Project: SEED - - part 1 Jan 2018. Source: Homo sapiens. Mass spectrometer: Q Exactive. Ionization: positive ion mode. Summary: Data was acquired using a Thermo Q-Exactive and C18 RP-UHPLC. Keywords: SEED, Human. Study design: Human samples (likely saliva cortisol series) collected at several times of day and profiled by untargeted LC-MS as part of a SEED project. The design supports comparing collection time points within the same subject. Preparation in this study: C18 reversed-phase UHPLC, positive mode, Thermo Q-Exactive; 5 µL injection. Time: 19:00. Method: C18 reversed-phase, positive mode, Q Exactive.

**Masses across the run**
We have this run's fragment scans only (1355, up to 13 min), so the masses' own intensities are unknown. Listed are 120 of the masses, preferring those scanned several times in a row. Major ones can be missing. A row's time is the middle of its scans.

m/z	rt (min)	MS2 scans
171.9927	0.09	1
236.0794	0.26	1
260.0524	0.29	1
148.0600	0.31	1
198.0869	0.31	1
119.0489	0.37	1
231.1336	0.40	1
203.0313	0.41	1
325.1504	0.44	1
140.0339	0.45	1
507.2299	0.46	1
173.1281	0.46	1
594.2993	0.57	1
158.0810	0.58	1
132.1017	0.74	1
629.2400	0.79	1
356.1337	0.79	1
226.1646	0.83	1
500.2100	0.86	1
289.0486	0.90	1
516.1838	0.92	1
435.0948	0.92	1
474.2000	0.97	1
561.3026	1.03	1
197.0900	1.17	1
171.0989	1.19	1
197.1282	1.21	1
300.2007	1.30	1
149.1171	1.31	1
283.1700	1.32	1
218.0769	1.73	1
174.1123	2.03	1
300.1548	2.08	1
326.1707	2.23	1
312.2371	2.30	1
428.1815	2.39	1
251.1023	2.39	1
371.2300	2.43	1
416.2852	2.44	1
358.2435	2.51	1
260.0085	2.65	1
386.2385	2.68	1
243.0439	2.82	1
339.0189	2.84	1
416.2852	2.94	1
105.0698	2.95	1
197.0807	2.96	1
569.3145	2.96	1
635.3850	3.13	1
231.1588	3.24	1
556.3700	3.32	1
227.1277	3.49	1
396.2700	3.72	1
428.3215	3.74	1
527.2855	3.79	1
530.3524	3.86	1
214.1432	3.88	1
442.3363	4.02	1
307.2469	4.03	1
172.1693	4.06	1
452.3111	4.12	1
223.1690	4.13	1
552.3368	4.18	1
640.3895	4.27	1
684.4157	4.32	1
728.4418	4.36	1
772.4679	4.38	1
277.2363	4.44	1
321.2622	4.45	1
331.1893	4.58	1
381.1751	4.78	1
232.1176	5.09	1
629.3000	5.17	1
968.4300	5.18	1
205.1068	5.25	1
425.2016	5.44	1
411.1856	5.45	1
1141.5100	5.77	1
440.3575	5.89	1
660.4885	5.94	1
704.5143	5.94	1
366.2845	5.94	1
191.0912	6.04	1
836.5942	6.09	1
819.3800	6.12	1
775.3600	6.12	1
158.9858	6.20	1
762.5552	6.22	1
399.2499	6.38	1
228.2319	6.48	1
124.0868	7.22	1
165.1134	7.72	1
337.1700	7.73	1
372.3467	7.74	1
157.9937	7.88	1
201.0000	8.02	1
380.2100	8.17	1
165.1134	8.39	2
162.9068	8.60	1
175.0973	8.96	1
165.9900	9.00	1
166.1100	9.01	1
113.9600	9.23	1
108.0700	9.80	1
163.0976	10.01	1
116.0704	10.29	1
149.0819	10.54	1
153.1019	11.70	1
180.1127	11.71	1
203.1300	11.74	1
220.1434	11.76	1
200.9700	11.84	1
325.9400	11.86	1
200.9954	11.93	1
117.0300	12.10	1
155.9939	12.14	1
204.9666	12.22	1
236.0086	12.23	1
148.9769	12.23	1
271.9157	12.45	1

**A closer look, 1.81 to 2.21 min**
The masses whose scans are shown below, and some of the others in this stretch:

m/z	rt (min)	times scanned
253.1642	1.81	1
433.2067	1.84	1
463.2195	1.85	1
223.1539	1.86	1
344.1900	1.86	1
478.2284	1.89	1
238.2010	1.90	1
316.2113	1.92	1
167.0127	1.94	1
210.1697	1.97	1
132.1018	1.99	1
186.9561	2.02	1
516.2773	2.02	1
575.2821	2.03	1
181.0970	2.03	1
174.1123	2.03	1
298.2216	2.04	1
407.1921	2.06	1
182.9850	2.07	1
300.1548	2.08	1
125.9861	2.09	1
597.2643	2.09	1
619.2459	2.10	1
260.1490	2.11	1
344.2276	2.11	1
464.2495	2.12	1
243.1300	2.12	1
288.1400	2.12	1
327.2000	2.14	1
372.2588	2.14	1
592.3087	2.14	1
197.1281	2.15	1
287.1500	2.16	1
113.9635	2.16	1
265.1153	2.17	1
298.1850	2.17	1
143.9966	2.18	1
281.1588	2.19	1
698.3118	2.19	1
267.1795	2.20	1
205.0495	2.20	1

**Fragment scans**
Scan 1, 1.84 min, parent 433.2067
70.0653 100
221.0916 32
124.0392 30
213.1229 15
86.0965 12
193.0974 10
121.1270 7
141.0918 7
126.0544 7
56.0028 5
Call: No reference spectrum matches. Formula candidates: C21H29N4O6+ 0.21. By mass alone: 124.0392 C6H6NO2+, 86.0965 C5H12N+, 70.0653 C4H8N+. Commonly read as 70.0653 (proline immonium), though other structures fit.

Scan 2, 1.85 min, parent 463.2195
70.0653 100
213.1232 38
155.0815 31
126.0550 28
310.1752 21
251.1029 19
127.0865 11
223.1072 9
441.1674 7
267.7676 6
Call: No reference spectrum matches. No formula scored well. By mass alone: 155.0815 C7H11N2O2+, 127.0865 C6H11N2O+, 126.0550 C6H8NO2+, 70.0653 C4H8N+. Commonly read as 70.0653 (proline immonium), though other structures fit.

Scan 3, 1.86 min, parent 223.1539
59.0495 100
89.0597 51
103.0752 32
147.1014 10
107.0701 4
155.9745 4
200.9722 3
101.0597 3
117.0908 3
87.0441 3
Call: Likely Tetraglyme, COCCOCCOCCOCCOC or a close isomer (C10H22O5, [M+H]+).
Annotated peaks: 59.0495: C3H7O+ | 89.0597: C4H9O2+ | 103.0752: C5H11O2+ | 107.0701: C4H11O3+ | 147.1014: C7H15O3+ loss of C3H8O2
Possible structures for C10H22O5 [M+H]+ (probability): Tetraglyme, COCCOCCOCCOCCOC 0.39 | CC(O)COC(C)COCCOCCO (in silico) 0.04 | not listed 0.57

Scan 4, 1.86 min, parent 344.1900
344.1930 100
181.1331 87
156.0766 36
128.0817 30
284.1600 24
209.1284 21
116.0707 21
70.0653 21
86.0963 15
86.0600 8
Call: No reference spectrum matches. No formula scored well. By mass alone: 128.0817 C5H10N3O+, 116.0707 C5H10NO2+, 86.0963 C5H12N+, 86.0600 C4H8NO+, 70.0653 C4H8N+. Commonly read as 86.0963 (leucine or isoleucine immonium), 70.0653 (proline immonium), though other structures fit.

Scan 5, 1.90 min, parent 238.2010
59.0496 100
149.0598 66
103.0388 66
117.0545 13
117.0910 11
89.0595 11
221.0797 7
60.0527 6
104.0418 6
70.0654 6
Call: Likely formula C11H24O4 ([M+NH4]+, ion C11H28NO4+).
Annotated peaks: 59.0496: C3H7O+ | 89.0595: C4H9O2+ | 103.0388: C4H7O3+ | 117.0545: C5H9O3+ | 117.0910: C6H13O2+

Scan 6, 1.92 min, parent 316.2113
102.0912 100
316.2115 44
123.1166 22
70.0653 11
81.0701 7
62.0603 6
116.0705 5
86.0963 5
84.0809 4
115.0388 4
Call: Likely formula C16H29NO5 ([M+H]+, ion C16H30NO5+).
Annotated peaks: 62.0603: C2H8NO+ | 70.0653: C4H8N+ | 81.0701: C6H9+ | 84.0809: C5H10N+ | 86.0963: C5H12N+ | 102.0912: C5H12NO+ | 115.0388: C5H7O3+ | 116.0705: C5H10NO2+ | 123.1166: C9H15+ | 316.2115: C16H30NO5+ precursor
Possible structures for C16H29NO5 [M+H]+ (probability): COC(=O)CCC(=O)OCCN1C(C)(C)CC(O)CC1(C)C 0.10 | CC1(C)CC(OC(=O)CCCC(=O)O)CC(C)(C)N1CCO (in silico) 0.04 | COC(=O)CCC(=O)OC1CC(C)(C)N(CCO)C(C)(C)C1 (in silico) 0.04 | not listed 0.82

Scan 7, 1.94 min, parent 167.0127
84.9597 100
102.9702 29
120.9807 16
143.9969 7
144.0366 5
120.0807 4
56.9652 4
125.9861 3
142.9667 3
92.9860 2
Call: Reads as inorganic or metal-containing ion.

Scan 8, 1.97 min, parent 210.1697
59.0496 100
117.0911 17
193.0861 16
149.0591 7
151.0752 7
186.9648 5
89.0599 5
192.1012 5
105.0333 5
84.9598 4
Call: Likely formula C9H20O4 ([M+NH4]+, ion C9H24NO4+). Class: Organooxygen compounds.
Annotated peaks: 59.0496: C3H7O+ | 89.0599: C4H9O2+ | 117.0911: C6H13O2+
Possible structures for C9H20O4 [M+NH4]+ (probability): 2-[2-(2-hydroxypropoxy)propoxy]propan-1-ol, CC(O)COC(C)COC(C)CO 0.08 | 3-[3-(3-hydroxypropoxy)propoxy]propan-1-ol, OCCCOCCCOCCCO 0.08 | not listed 0.84

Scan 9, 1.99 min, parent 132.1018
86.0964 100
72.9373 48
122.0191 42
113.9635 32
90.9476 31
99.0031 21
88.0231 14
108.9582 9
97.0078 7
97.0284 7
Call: Likely formula C6H13NO2 ([M+H]+, ion C6H14NO2+). Much of the strong signal is not assigned to this ion.

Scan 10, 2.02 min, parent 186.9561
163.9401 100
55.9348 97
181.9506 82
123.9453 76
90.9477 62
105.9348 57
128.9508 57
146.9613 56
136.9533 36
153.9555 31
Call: Reads as inorganic or metal-containing ion.

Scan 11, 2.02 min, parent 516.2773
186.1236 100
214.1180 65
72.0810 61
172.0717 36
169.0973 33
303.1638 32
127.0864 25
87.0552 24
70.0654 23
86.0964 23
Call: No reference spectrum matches. No formula scored well. By mass alone: 169.0973 C8H13N2O2+, 127.0864 C6H11N2O+, 87.0552 C3H7N2O+, 86.0964 C5H12N+, 72.0810 C4H10N+, 70.0654 C4H8N+. Commonly read as 86.0964 (leucine or isoleucine immonium), 70.0654 (proline immonium), though other structures fit.

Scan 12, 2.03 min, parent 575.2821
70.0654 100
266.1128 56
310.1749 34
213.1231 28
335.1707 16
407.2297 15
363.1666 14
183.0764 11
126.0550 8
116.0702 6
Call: Likely formula C27H38N6O8 ([M+H]+, ion C27H39N6O8+).
Annotated peaks: 70.0654: C4H8N+ | 116.0702: C5H10NO2+ | 126.0550: C6H8NO2+ | 183.0764: C8H11N2O3+ | 213.1231: C10H17N2O3+ | 266.1128: C12H16N3O4+ | 310.1749: C15H24N3O4+ | 363.1666: C17H23N4O5+ | 407.2297: C20H31N4O5+
Possible structures for C27H38N6O8 [M+H]+ (probability): O=C1CCC(C(=O)NCC(=O)N2CCCC2C(=O)N2CCCC2C(=O)N2CCCC2C(=O)N2CCCC2C(=O)O)N1 (in silico) 0.19 | not listed 0.81

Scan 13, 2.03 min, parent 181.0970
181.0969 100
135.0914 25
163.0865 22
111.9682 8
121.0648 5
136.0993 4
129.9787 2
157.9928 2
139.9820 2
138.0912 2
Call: Composition C9H13N2O2+; not identified further.
Annotated peaks: 121.0648: C8H9O+ loss of CH4N2O | 135.0914: C8H11N2+ loss of CH2O2 | 136.0993: C8H12N2+• | 138.0912: C8H12NO+ loss of HNCO | 163.0865: C9H11N2O+ loss of H2O | 181.0969: C9H13N2O2+ precursor

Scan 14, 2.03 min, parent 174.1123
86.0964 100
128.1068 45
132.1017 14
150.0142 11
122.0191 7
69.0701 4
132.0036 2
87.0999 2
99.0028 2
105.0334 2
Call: Likely formula C8H15NO3 ([M+H]+, ion C8H16NO3+).
Annotated peaks: 86.0964: C5H12N+ loss of C3H4O3 | 128.1068: C7H14NO+ loss of CH2O2 | 132.1017: C6H14NO2+ loss of C2H2O
Possible structures for C8H15NO3 [M+H]+ (probability): N-acetyl-l-leucine, CC(=O)NC(CC(C)C)C(=O)O 0.19 | N-Acetyl-allo-isoleucine, CCC(C)C(NC(C)=O)C(=O)O 0.12 | N-acetyl-d-norleucine, CCCCC(NC(C)=O)C(=O)O 0.10 | not listed 0.59

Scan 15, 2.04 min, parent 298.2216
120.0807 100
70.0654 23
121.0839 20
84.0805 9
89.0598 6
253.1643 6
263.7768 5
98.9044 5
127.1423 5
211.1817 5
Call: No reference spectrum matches. No formula scored well. By mass alone: 89.0598 C4H9O2+, 84.0805 C5H10N+, 70.0654 C4H8N+. Commonly read as 70.0654 (proline immonium), though other structures fit.

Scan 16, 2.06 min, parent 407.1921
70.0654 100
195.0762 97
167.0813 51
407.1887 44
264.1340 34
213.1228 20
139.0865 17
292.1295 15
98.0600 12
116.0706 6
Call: Likely formula C19H26N4O6 ([M+H]+, ion C19H27N4O6+). Class: Polypeptides.
Annotated peaks: 70.0654: C4H8N+ | 98.0600: C5H8NO+ | 116.0706: C5H10NO2+ | 139.0865: C7H11N2O+ | 167.0813: C8H11N2O2+ | 195.0762: C9H11N2O3+ | 213.1228: C10H17N2O3+ | 264.1340: C13H18N3O3+ | 292.1295: C14H18N3O4+ | 407.1887: C19H27N4O6+ precursor

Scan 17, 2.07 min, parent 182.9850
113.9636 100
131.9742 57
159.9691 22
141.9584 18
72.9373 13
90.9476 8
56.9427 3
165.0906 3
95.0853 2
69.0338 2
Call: Reads as inorganic or metal-containing ion.

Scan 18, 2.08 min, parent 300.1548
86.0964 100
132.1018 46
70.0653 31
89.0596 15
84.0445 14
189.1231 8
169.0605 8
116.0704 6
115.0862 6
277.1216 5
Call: Tentative composition C13H22N3O5+. This spectrum alone may not be enough to confirm it.
Annotated peaks: 70.0653: C4H8N+ | 84.0445: C4H6NO+ | 86.0964: C5H12N+ | 89.0596: C4H9O2+ | 115.0862: C5H11N2O+ | 116.0704: C5H10NO2+ | 132.1018: C6H14NO2+ | 169.0605: C7H9N2O3+ | 189.1231: C8H17N2O3+

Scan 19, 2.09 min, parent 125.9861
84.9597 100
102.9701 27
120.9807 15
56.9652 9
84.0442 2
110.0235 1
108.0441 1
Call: Likely calcium adduct ion: CaC3H4NO2+.

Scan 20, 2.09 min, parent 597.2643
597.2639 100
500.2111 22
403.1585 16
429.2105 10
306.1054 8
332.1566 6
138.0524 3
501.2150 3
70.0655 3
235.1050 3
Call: Elutes with scan 12, and together they fit one molecule, C27H38N6O8, as [M+H]+ there and [M+Na]+ here. So this ion is probably C27H38N6NaO8+.
Annotated peaks: 70.0655: C4H8N+ | 138.0524: C5H9NNaO2+ | 235.1050: C10H16N2NaO3+ | 597.2639: C27H38N6NaO8+ precursor
Possible structures for C27H38N6O8 [M+Na]+ (probability): O=C1CCC(C(=O)NCC(=O)N2CCCC2C(=O)N2CCCC2C(=O)N2CCCC2C(=O)N2CCCC2C(=O)O)N1 (in silico) 0.16 | not listed 0.84

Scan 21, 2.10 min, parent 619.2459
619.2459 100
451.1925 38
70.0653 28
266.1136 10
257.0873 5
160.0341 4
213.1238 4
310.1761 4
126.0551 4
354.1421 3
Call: Elutes with scan 12, and together they fit one molecule, C27H38N6O8, as [M+H]+ there and [M+2Na-H]+ here. Without that clue: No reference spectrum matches. Formula candidates: C28H40N2NaO12+ 0.24. By mass alone: 126.0551 C6H8NO2+, 70.0653 C4H8N+. Commonly read as 70.0653 (proline immonium), though other structures fit.

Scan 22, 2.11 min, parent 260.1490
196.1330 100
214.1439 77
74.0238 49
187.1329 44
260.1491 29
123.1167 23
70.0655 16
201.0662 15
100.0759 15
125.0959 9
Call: Likely formula C12H21NO5 ([M+H]+, ion C12H22NO5+).
Annotated peaks: 70.0655: C4H8N+ | 74.0238: C2H4NO2+ | 100.0759: C5H10NO+ | 123.1167: C9H15+ | 125.0959: C8H13O+ | 187.1329: C10H19O3+ loss of C2H3NO2 | 196.1330: C11H18NO2+ loss of CH2O2 + H2O | 214.1439: C11H20NO3+ loss of CH2O2 | 260.1491: C12H22NO5+ precursor

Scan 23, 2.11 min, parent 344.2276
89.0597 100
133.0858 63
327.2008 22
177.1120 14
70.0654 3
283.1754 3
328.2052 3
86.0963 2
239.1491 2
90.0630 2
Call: [M+NH4]+ of C14H30O8: heptaethylene glycol, OCCOCCOCCOCCOCCOCCOCCO.
Annotated peaks: 89.0597: C4H9O2+ (*CCOCCO) | 133.0858: C6H13O3+ (*CCOCCOCCO) | 177.1120: C8H17O4+ (*CCOCCOCCOCCO) | 327.2008: C14H31O8+ loss of NH3
Possible structures for C14H30O8 [M+NH4]+ (probability): heptaethylene glycol, OCCOCCOCCOCCOCCOCCOCCO 0.96 | not listed 0.04

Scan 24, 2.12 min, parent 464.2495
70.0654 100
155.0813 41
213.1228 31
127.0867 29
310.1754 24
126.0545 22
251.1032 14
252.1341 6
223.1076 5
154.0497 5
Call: Likely NCC(=O)N1CCCC1C(=O)N1CCCC1C(=O)N1CCCC1C(=O)N1CCCC1C(=O)O or a close isomer (C22H33N5O6, [M+H]+). Class: Polypeptides.
Annotated peaks: 70.0654: C4H8N+ | 126.0545: C6H8NO2+ | 127.0867: C6H11N2O+ | 154.0497: C7H8NO3+ | 155.0813: C7H11N2O2+ | 213.1228: C10H17N2O3+ | 223.1076: C11H15N2O3+ | 251.1032: C12H15N2O4+ | 252.1341: C12H18N3O3+ | 310.1754: C15H24N3O4+

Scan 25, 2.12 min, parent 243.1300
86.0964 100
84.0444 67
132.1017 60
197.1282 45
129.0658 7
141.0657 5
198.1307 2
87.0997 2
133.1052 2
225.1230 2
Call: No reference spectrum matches. No formula scored well. By mass alone: 132.1017 C6H14NO2+, 86.0964 C5H12N+. Commonly read as 86.0964 (leucine or isoleucine immonium), though other structures fit.

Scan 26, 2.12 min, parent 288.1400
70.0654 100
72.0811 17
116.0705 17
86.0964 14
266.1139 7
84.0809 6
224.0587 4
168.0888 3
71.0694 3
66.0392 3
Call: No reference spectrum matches. No formula scored well. By mass alone: 116.0705 C5H10NO2+, 86.0964 C5H12N+, 84.0809 C5H10N+, 72.0811 C4H10N+, 70.0654 C4H8N+. Commonly read as 70.0654 (proline immonium), though other structures fit.

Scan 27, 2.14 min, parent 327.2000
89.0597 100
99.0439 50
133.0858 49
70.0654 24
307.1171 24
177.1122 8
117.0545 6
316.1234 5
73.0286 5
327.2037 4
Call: Elutes with scan 23, and the two masses fit one molecule, C14H30O8, as [M+NH4]+ there and [M+H]+ here. Going by this scan only: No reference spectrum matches. No formula scored well. By mass alone: 133.0858 C6H13O3+, 117.0545 C5H9O3+, 99.0439 C5H7O2+, 89.0597 C4H9O2+, 70.0654 C4H8N+. Commonly read as 133.0858 (polyethylene glycol unit), 89.0597 (polyethylene glycol unit), 70.0654 (proline immonium), though other structures fit.

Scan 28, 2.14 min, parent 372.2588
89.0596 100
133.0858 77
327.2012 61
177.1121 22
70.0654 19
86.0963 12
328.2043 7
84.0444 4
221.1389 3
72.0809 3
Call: Likely formula C16H34O8 ([M+NH4]+, ion C16H38NO8+). Class: Organooxygen compounds.
Annotated peaks: 89.0596: C4H9O2+ | 133.0858: C6H13O3+ | 177.1121: C8H17O4+ | 327.2012: C14H31O8+ loss of C2H7N

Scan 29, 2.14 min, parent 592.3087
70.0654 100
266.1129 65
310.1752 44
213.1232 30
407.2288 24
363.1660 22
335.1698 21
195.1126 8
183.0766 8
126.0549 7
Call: Likely formula C27H38N6O8 ([M+NH4]+, ion C27H42N7O8+). Another ion of the same compound would help confirm this.
Annotated peaks: 70.0654: C4H8N+ | 126.0549: C6H8NO2+ | 183.0766: C8H11N2O3+ | 195.1126: C10H15N2O2+ | 213.1232: C10H17N2O3+ | 266.1129: C12H16N3O4+ | 310.1752: C15H24N3O4+ | 363.1660: C17H23N4O5+ | 407.2288: C20H31N4O5+

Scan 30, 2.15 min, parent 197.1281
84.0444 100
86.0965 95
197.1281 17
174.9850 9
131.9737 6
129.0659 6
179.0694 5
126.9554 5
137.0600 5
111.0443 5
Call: Composition C10H17N2O2+; not identified further.
Annotated peaks: 84.0444: C4H6NO+ | 86.0965: C5H12N+ | 111.0443: C6H7O2+ loss of C4H10N2 | 129.0659: C5H9N2O2+ loss of C5H8 | 137.0600: C8H9O2+ loss of C2H8N2 | 197.1281: C10H17N2O2+ precursor
Possible structures (probability): N-(2-hydroxy-3-methylbutyl)-5-oxopyrrolidine-2-carboxamide, CC(C)C(O)CNC(=O)C1CCC(=O)N1 as [M+H-H2O]+ 0.06 | Fasoracetam, O=C1CCC(C(=O)N2CCCCC2)N1 as [M+H]+ 0.06 | N-(3-hydroxypentyl)-5-oxopyrrolidine-2-carboxamide, CCC(O)CCNC(=O)C1CCC(=O)N1 as [M+H-H2O]+ 0.03 | not listed 0.85

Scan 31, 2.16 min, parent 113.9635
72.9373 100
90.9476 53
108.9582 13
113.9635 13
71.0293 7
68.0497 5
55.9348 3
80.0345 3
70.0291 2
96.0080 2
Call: Likely iron adduct ion: FeC2H4NO+.

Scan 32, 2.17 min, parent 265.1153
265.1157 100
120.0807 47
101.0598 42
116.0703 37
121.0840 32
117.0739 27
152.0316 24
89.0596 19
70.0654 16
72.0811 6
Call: Likely formula C11H18N2O4 ([M+Na]+, ion C11H18N2NaO4+). Class: Carboxylic acids and derivatives. Another ion of the same compound would help confirm this.
Annotated peaks: 70.0654: C4H8N+ | 72.0811: C4H10N+ | 89.0596: C4H9O2+ | 101.0598: C5H9O2+ | 116.0703: C5H10NO2+ | 120.0807: C8H10N+ | 152.0316: C5H7NNaO3+ | 265.1157: C11H18N2NaO4+ precursor

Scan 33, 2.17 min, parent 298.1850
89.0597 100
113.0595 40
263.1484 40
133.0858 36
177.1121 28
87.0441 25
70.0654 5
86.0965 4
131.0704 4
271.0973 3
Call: Likely formula C12H24O7 ([M+NH4]+, ion C12H28NO7+).
Annotated peaks: 87.0441: C4H7O2+ | 89.0597: C4H9O2+ | 113.0595: C6H9O2+ | 133.0858: C6H13O3+ | 177.1121: C8H17O4+ | 263.1484: C12H23O6+ loss of H2O + NH3
Possible structures for C12H24O7 [M+NH4]+ (probability): O=CCOCCOCCOCCOCCOCCO 0.15 | 1,4,7,10,13,16-hexaoxacyclooctadecan-2-ol, OC1COCCOCCOCCOCCOCCO1 0.08 | 1,4,7,10,13-pentaoxacycloheptadecane-15,16-diol, OC1COCCOCCOCCOCCOCC1O 0.07 | O=C(CCCO)OCCOCCOCCOCCO (in silico) 0.06 | not listed 0.64

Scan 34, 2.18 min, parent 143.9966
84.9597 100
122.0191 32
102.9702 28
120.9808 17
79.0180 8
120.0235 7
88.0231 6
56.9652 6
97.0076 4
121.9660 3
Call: Reads as inorganic or metal-containing ion.

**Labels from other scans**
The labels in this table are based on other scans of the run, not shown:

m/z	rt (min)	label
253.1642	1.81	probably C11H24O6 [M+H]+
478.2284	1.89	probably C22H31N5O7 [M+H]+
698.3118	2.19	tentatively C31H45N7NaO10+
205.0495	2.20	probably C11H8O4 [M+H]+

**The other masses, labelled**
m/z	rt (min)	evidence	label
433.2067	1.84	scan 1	unlabelled
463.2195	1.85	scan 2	unlabelled
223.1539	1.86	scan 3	likely Tetraglyme or an isomer, C10H22O5 [M+H]+, usually a lab contaminant
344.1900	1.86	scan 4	unlabelled
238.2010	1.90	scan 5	probably C11H24O4 [M+NH4]+
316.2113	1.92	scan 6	probably C16H29NO5 [M+H]+
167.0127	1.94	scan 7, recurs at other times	probably an inorganic or metal-containing ion (perhaps background, or a peak's tail)
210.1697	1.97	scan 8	probably C9H20O4 [M+NH4]+
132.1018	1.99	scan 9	probably C6H13NO2 [M+H]+ (the spectrum may be mixed)
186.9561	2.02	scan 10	probably an inorganic or metal-containing ion
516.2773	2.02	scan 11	unlabelled
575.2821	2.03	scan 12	probably C27H38N6O8 [M+H]+
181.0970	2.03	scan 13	C9H13N2O2+
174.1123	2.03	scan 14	probably C8H15NO3 [M+H]+
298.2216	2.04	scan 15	unlabelled
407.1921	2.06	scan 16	probably C19H26N4O6 [M+H]+
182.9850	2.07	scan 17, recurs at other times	probably an inorganic or metal-containing ion (perhaps background, or a peak's tail)
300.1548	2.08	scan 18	tentatively C13H22N3O5+
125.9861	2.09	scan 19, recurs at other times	probably a calcium adduct ion (perhaps background, or a peak's tail)
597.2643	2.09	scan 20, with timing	probably [M+Na]+ of the molecule that gives 575.2821 (C27H38N6O8)
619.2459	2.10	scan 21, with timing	probably [M+2Na-H]+ of the molecule that gives 575.2821 (C27H38N6O8)
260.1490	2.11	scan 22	probably C12H21NO5 [M+H]+
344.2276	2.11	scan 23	heptaethylene glycol, C14H30O8 [M+NH4]+, usually a lab contaminant
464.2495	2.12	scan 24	likely NCC(=O)N1CCCC1C(=O)N1CCCC1C(=O)N1CCCC1C(=O)N1CCCC1C(=O)O or an isomer, C22H33N5O6 [M+H]+
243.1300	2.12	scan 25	unlabelled
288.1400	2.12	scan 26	unlabelled
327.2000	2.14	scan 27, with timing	probably [M+H]+ of the molecule that gives 344.2276 (heptaethylene glycol), usually a lab contaminant
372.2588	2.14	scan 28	probably C16H34O8 [M+NH4]+, in a PEG-type series, so probably a contaminant
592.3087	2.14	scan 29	probably C27H38N6O8 [M+NH4]+
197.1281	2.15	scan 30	C10H17N2O2+
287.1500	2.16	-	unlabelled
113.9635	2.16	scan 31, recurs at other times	probably an iron adduct ion (perhaps background, or a peak's tail)
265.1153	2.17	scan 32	probably C11H18N2O4 [M+Na]+
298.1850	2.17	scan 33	probably C12H24O7 [M+NH4]+
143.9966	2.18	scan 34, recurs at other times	probably an inorganic or metal-containing ion (perhaps background, or a peak's tail)
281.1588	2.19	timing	probably [M+H]+ of the molecule that gives 298.1850 (C12H24O7)
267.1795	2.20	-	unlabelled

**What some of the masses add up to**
- At 2.03 min, 3 masses probably come from one molecule, C27H38N6O8: 575.2821 [M+H]+, 597.2643 [M+Na]+ and 619.2459 [M+2Na-H]+.
- At 2.11 min, 2 masses probably come from one molecule, heptaethylene glycol (C14H30O8), usually a lab contaminant: 344.2276 [M+NH4]+ and 327.2000 [M+H]+.
- At 2.17 min, 2 masses probably come from one molecule, C12H24O7: 298.1850 [M+NH4]+ and 281.1588 [M+H]+.